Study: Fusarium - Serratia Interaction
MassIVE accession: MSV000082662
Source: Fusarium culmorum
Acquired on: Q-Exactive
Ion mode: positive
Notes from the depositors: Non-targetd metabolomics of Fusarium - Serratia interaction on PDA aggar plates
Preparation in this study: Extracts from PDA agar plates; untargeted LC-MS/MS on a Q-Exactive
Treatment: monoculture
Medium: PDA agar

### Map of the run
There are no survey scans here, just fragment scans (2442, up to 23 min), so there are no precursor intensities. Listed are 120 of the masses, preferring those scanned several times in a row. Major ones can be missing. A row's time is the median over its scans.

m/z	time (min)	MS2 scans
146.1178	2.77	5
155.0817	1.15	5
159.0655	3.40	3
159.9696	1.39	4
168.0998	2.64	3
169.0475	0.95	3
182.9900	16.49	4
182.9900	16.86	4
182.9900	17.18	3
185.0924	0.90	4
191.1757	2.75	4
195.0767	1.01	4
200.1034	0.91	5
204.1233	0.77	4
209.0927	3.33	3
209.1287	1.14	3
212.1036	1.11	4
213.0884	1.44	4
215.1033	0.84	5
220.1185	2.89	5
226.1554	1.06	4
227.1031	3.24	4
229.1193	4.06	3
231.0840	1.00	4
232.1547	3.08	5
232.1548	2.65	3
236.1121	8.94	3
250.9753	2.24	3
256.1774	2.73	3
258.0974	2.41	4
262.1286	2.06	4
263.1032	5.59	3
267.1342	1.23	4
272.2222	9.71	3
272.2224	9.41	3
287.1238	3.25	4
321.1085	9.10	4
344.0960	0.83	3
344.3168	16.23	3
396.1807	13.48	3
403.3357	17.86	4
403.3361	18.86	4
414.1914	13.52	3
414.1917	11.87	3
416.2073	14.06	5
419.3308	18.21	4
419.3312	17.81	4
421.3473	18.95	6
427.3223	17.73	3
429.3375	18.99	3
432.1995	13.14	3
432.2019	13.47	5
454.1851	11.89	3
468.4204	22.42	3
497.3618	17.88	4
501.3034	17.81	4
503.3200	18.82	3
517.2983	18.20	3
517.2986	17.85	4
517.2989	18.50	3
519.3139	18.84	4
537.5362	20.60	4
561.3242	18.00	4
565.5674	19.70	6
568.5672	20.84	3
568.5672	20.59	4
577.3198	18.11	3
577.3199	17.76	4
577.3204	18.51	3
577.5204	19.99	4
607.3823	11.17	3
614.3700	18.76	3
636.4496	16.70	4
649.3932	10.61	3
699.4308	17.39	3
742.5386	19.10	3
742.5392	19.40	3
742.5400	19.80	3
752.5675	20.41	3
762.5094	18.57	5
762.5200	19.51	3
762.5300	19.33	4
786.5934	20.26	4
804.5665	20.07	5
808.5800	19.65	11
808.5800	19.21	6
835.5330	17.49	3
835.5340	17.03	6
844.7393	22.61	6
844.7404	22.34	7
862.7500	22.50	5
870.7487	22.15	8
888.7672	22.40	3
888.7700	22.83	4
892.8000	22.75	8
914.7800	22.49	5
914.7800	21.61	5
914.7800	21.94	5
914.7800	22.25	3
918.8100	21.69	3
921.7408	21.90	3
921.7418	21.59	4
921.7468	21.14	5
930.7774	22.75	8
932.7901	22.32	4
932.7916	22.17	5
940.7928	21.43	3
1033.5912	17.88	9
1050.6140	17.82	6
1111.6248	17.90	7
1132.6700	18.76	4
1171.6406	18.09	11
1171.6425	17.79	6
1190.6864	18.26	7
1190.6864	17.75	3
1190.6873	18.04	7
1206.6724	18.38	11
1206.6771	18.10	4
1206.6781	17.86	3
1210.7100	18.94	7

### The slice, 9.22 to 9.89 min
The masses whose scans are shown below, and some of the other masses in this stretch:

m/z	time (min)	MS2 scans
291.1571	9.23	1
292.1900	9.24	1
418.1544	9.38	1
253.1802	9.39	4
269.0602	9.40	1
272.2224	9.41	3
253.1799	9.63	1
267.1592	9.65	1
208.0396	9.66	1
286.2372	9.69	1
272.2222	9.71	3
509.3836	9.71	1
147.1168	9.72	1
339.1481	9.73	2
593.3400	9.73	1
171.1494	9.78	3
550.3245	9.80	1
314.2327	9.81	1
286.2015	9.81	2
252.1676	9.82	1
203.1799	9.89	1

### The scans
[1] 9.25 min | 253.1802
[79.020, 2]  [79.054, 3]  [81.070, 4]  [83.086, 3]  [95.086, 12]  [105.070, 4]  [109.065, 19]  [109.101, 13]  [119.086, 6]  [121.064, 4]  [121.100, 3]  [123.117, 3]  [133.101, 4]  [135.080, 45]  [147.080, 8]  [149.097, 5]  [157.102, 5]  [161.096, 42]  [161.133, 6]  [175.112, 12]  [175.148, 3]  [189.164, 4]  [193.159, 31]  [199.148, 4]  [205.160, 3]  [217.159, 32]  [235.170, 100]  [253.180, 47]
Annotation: Ion C15H25O3+, likely [M+H]+ of C15H24O3; structure open.
Peak formulas, by exact mass: 95.086: C7H11+; 105.070: C8H9+; 109.065: C7H9O+; 109.101: C8H13+; 119.086: C9H11+; 121.064: C8H9O+; 135.080: C9H11O+; 149.097: C10H13O+; 157.102: C12H13+; 161.133: C12H17+; 175.112: C12H15O+; 193.159: C13H21O+; 199.148: C15H19+; 217.159: C15H21O+; 235.170: C15H23O2+; 253.180: C15H25O3+ (precursor)

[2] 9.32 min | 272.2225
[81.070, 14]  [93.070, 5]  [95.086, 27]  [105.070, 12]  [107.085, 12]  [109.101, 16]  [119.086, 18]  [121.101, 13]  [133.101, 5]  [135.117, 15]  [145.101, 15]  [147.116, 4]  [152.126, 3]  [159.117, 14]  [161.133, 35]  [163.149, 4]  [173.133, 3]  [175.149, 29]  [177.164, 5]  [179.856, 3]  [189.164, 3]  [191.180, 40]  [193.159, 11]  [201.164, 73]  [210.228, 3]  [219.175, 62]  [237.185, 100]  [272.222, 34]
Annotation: Ion formula C15H30NO3+; adduct and structure open.
Peak formulas, by exact mass: 81.070: C6H9+; 93.070: C7H9+; 95.086: C7H11+; 105.070: C8H9+; 107.085: C8H11+; 109.101: C8H13+; 119.086: C9H11+; 121.101: C9H13+; 133.101: C10H13+; 135.117: C10H15+; 145.101: C11H13+; 159.117: C12H15+; 161.133: C12H17+; 175.149: C13H19+; 177.164: C13H21+; 191.180: C14H23+; 193.159: C13H21O+; 201.164: C15H21+; 219.175: C15H23O+; 237.185: C15H25O2+; 272.222: C15H30NO3+ (precursor)

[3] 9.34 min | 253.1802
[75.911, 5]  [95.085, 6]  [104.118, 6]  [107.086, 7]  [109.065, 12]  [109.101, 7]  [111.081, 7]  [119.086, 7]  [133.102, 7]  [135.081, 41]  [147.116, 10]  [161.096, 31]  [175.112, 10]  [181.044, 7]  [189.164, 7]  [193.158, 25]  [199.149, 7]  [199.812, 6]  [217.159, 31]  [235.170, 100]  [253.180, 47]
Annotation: Ion C15H25O3+, likely [M+H]+ of C15H24O3; structure open.
Peak formulas, by exact mass: 95.085: C7H11+; 107.086: C8H11+; 109.065: C7H9O+; 109.101: C8H13+; 111.081: C7H11O+; 119.086: C9H11+; 133.102: C10H13+; 135.081: C9H11O+; 147.116: C11H15+; 175.112: C12H15O+; 189.164: C14H21+; 193.158: C13H21O+; 199.149: C15H19+; 217.159: C15H21O+; 235.170: C15H23O2+; 253.180: C15H25O3+ (precursor)

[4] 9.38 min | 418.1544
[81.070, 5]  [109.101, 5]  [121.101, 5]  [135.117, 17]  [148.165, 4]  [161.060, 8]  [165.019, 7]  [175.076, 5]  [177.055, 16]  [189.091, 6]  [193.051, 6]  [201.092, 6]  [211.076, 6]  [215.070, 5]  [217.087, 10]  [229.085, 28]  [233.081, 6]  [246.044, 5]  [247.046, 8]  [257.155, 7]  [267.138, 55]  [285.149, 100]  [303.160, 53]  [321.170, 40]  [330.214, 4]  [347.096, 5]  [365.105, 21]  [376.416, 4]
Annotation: Small ions: 135.117 C10H15+, 109.101 C8H13+. No confident formula. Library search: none.

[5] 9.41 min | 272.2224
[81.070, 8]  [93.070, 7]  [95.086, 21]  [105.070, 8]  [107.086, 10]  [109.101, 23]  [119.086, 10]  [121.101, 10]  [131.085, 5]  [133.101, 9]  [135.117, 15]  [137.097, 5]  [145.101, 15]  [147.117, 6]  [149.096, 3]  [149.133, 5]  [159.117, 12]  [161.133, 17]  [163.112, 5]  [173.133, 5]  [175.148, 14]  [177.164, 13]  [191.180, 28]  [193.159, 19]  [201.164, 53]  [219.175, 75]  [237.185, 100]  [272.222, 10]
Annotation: Ion C15H30NO3+, likely [M+NH4]+ of C15H26O3; structure open.
Peak formulas, by exact mass: 81.070: C6H9+; 93.070: C7H9+; 95.086: C7H11+; 105.070: C8H9+; 107.086: C8H11+; 109.101: C8H13+; 119.086: C9H11+; 121.101: C9H13+; 131.085: C10H11+; 133.101: C10H13+; 135.117: C10H15+; 137.097: C9H13O+; 145.101: C11H13+; 147.117: C11H15+; 149.133: C11H17+; 159.117: C12H15+; 161.133: C12H17+; 173.133: C13H17+; 175.148: C13H19+; 177.164: C13H21+; 191.180: C14H23+; 193.159: C13H21O+; 201.164: C15H21+; 219.175: C15H23O+; 237.185: C15H25O2+; 272.222: C15H30NO3+ (precursor)

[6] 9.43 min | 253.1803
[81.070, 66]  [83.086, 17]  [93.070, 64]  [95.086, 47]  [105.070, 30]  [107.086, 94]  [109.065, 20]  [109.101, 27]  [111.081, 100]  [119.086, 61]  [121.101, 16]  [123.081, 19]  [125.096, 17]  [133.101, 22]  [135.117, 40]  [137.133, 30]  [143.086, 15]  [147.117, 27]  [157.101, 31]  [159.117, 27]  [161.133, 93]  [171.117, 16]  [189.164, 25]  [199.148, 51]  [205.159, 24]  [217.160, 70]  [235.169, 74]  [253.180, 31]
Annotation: Ion formula C15H25O3+; adduct and structure open.
Peak formulas, by exact mass: 81.070: C6H9+; 83.086: C6H11+; 93.070: C7H9+; 95.086: C7H11+; 105.070: C8H9+; 107.086: C8H11+; 109.065: C7H9O+; 109.101: C8H13+; 111.081: C7H11O+; 119.086: C9H11+; 121.101: C9H13+; 123.081: C8H11O+; 125.096: C8H13O+; 133.101: C10H13+; 135.117: C10H15+; 137.133: C10H17+; 147.117: C11H15+; 157.101: C12H13+; 159.117: C12H15+; 161.133: C12H17+; 171.117: C13H15+; 189.164: C14H21+; 199.148: C15H19+; 205.159: C14H21O+; 217.160: C15H21O+; 235.169: C15H23O2+; 253.180: C15H25O3+ (precursor)

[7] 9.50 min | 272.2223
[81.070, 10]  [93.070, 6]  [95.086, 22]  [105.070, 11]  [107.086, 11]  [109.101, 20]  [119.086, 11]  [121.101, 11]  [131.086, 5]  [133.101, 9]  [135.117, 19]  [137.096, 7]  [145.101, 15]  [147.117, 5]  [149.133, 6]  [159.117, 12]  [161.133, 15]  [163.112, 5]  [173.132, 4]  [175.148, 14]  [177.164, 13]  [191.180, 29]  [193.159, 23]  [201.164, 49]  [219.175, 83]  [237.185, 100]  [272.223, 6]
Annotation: Ion C15H30NO3+, likely [M+NH4]+ of C15H26O3; structure open.
Peak formulas, by exact mass: 81.070: C6H9+; 93.070: C7H9+; 95.086: C7H11+; 105.070: C8H9+; 107.086: C8H11+; 109.101: C8H13+; 119.086: C9H11+; 121.101: C9H13+; 131.086: C10H11+; 133.101: C10H13+; 135.117: C10H15+; 137.096: C9H13O+; 145.101: C11H13+; 147.117: C11H15+; 149.133: C11H17+; 159.117: C12H15+; 161.133: C12H17+; 175.148: C13H19+; 177.164: C13H21+; 191.180: C14H23+; 193.159: C13H21O+; 201.164: C15H21+; 219.175: C15H23O+; 237.185: C15H25O2+; 272.223: C15H30NO3+ (precursor)

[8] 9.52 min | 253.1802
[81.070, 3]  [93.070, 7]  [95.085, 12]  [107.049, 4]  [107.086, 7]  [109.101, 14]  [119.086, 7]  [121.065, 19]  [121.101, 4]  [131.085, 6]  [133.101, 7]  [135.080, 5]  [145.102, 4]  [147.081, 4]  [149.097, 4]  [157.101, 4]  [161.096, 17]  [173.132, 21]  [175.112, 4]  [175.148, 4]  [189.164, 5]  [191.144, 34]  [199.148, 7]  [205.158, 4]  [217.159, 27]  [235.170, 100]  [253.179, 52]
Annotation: Ion C15H25O3+, likely [M+H]+ of C15H24O3; structure open.
Peak formulas, by exact mass: 93.070: C7H9+; 95.085: C7H11+; 107.086: C8H11+; 109.101: C8H13+; 119.086: C9H11+; 121.065: C8H9O+; 121.101: C9H13+; 131.085: C10H11+; 133.101: C10H13+; 135.080: C9H11O+; 149.097: C10H13O+; 173.132: C13H17+; 175.112: C12H15O+; 175.148: C13H19+; 189.164: C14H21+; 191.144: C13H19O+; 199.148: C15H19+; 205.158: C14H21O+; 217.159: C15H21O+; 235.170: C15H23O2+; 253.179: C15H25O3+ (precursor)

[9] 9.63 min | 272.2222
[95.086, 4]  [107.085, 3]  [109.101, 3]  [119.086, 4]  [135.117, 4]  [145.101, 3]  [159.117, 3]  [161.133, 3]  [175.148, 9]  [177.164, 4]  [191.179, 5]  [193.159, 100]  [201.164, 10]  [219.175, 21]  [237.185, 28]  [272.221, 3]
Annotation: Ion formula C15H30NO3+; adduct and structure open.
Peak formulas, by exact mass: 95.086: C7H11+; 119.086: C9H11+; 135.117: C10H15+; 175.148: C13H19+; 191.179: C14H23+; 193.159: C13H21O+; 201.164: C15H21+; 219.175: C15H23O+; 237.185: C15H25O2+; 272.221: C15H30NO3+ (precursor)

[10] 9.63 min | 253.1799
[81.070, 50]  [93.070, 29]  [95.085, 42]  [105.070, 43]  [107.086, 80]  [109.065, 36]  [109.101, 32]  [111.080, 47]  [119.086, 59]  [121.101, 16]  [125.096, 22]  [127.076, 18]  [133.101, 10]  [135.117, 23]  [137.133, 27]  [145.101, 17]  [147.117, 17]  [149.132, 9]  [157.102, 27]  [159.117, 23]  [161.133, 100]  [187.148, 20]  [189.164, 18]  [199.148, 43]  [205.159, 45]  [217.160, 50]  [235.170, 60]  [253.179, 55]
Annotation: Ion C15H25O3+, likely [M+H]+ of C15H24O3; structure open.
Peak formulas, by exact mass: 81.070: C6H9+; 93.070: C7H9+; 95.085: C7H11+; 105.070: C8H9+; 107.086: C8H11+; 109.065: C7H9O+; 109.101: C8H13+; 111.080: C7H11O+; 119.086: C9H11+; 121.101: C9H13+; 125.096: C8H13O+; 127.076: C7H11O2+; 133.101: C10H13+; 135.117: C10H15+; 137.133: C10H17+; 147.117: C11H15+; 149.132: C11H17+; 157.102: C12H13+; 159.117: C12H15+; 161.133: C12H17+; 187.148: C14H19+; 189.164: C14H21+; 199.148: C15H19+; 205.159: C14H21O+; 217.160: C15H21O+; 235.170: C15H23O2+; 253.179: C15H25O3+ (precursor)

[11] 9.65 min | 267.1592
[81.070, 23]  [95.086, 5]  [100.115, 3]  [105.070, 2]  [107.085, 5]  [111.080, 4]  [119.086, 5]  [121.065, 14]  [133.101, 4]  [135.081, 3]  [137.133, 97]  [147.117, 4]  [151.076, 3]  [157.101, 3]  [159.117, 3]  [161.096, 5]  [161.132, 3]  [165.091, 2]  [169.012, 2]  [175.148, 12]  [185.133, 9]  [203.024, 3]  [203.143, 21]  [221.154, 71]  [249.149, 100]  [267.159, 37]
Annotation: Ion C15H23O4+, likely [M+H]+ of C15H22O4; structure open.
Peak formulas, by exact mass: 81.070: C6H9+; 95.086: C7H11+; 107.085: C8H11+; 111.080: C7H11O+; 119.086: C9H11+; 121.065: C8H9O+; 137.133: C10H17+; 161.096: C11H13O+; 175.148: C13H19+; 185.133: C14H17+; 203.143: C14H19O+; 221.154: C14H21O2+; 249.149: C15H21O3+; 267.159: C15H23O4+ (precursor)
Ranked candidates for C15H22O4 [M+H]+: 0.11 CC(C(=O)O)=C1CCC2(C)CCC(O)C(C)C2C1=O; 0.04 CC1(C)C2CCC1(C)C(C=C(CC(=O)O)C(=O)O)C2; 0.85 other

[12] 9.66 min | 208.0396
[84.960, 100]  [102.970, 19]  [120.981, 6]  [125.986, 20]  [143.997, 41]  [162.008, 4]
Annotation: Likely calcium adduct ion: CaC7H10N3O2+.

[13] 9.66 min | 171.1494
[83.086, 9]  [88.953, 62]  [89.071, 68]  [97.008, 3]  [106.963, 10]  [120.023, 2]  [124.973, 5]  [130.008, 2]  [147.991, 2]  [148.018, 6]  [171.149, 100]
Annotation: Ion C9H19N2O+, likely [M+H]+ of C9H18N2O; structure open.
Peak formulas, by exact mass: 83.086: C6H11+; 89.071: C3H9N2O+; 171.149: C9H19N2O+ (precursor)

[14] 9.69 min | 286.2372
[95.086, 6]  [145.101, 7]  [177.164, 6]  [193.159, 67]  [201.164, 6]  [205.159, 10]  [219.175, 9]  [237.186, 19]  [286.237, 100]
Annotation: Ion formula probably C16H32NO3+.
Peak formulas, by exact mass: 95.086: C7H11+; 145.101: C11H13+; 177.164: C13H21+; 193.159: C13H21O+; 201.164: C15H21+; 205.159: C14H21O+; 219.175: C15H23O+; 237.186: C15H25O2+; 286.237: C16H32NO3+ (precursor)

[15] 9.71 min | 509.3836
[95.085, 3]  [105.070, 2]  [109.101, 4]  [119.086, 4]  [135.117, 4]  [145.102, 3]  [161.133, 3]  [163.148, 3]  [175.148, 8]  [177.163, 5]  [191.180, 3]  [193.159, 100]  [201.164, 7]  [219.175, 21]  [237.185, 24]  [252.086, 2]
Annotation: Ion formula C30H53O6+; adduct and structure open.
Peak formulas, by exact mass: 175.148: C13H19+; 177.163: C13H21+; 193.159: C13H21O+; 201.164: C15H21+; 219.175: C15H23O+; 237.185: C15H25O2+

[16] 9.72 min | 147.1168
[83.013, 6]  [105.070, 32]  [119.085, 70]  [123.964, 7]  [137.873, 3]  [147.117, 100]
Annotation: Ion formula C11H15+; adduct and structure open.
Peak formulas, by exact mass: 105.070: C8H9+; 119.085: C9H11+; 147.117: C11H15+ (precursor)

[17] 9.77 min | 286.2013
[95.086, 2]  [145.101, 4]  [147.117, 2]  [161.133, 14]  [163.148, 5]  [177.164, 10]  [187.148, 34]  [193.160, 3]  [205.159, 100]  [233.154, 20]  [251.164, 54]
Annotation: Ion formula C15H28NO4+; adduct and structure open.
Peak formulas, by exact mass: 145.101: C11H13+; 161.133: C12H17+; 163.148: C12H19+; 177.164: C13H21+; 187.148: C14H19+; 205.159: C14H21O+; 233.154: C15H21O2+; 251.164: C15H23O3+

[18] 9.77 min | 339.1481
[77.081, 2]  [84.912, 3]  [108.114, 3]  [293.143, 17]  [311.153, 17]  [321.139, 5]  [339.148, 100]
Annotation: Likely metal adduct ion.

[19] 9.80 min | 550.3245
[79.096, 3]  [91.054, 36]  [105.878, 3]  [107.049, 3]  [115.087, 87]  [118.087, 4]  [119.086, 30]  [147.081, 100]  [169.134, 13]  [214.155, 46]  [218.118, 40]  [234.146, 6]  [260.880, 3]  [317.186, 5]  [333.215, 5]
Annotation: Ion formula probably C27H44N5O7+.
Peak formulas, by exact mass: 91.054: C7H7+; 115.087: C5H11N2O+; 118.087: C5H12NO2+; 119.086: C9H11+; 147.081: C10H11O+; 169.134: C9H17N2O+; 214.155: C10H20N3O2+; 218.118: C13H16NO2+; 234.146: C9H20N3O4+; 317.186: C18H25N2O3+; 333.215: C14H29N4O5+

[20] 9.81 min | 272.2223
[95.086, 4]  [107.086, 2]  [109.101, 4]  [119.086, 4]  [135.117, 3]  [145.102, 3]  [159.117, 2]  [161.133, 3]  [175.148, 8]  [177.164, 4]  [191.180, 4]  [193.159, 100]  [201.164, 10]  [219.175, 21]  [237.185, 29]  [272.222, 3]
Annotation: Ion formula C15H30NO3+; adduct and structure open.
Peak formulas, by exact mass: 95.086: C7H11+; 175.148: C13H19+; 193.159: C13H21O+; 201.164: C15H21+; 219.175: C15H23O+; 237.185: C15H25O2+; 272.222: C15H30NO3+ (precursor)

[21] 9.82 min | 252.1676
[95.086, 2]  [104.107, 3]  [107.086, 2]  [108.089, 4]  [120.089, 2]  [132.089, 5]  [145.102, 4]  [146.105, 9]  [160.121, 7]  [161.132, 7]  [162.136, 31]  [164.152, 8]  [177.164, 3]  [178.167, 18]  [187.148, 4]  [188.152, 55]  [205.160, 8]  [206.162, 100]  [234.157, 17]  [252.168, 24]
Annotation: Ion formula probably C15H23O3+. What was isolated is the M+1 isotope of that ion.

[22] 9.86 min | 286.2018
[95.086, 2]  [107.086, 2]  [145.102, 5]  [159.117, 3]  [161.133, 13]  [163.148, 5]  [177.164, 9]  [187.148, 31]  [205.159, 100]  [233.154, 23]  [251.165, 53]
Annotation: Ion formula C15H28NO4+; adduct and structure open.
Peak formulas, by exact mass: 145.102: C11H13+; 161.133: C12H17+; 163.148: C12H19+; 177.164: C13H21+; 187.148: C14H19+; 205.159: C14H21O+; 233.154: C15H21O2+; 251.165: C15H23O3+

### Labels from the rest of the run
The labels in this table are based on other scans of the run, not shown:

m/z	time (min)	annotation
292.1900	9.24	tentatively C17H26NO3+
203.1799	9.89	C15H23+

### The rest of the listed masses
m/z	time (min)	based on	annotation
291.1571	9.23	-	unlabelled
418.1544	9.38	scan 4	unlabelled
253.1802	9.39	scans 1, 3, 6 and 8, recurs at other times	probably C15H24O3 [M+H]+ (perhaps background, or a peak's tail)
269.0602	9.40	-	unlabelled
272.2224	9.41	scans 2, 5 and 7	probably C15H26O3 [M+NH4]+
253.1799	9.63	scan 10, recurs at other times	probably C15H24O3 [M+H]+ (perhaps background, or a peak's tail)
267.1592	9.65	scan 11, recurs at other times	probably C15H22O4 [M+H]+ (perhaps background, or a peak's tail)
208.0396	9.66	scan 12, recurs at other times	probably a calcium adduct ion (perhaps background, or a peak's tail)
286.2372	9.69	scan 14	tentatively C16H32NO3+
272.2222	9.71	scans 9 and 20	C15H30NO3+
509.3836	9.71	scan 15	C30H53O6+
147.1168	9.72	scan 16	C11H15+
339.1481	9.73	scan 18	probably a metal adduct ion
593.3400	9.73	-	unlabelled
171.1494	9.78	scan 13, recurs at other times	probably C9H18N2O [M+H]+ (perhaps background, or a peak's tail)
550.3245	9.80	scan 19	tentatively C27H44N5O7+
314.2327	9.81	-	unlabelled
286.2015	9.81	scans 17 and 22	C15H28NO4+
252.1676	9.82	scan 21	perhaps an isotope peak of C15H23O3+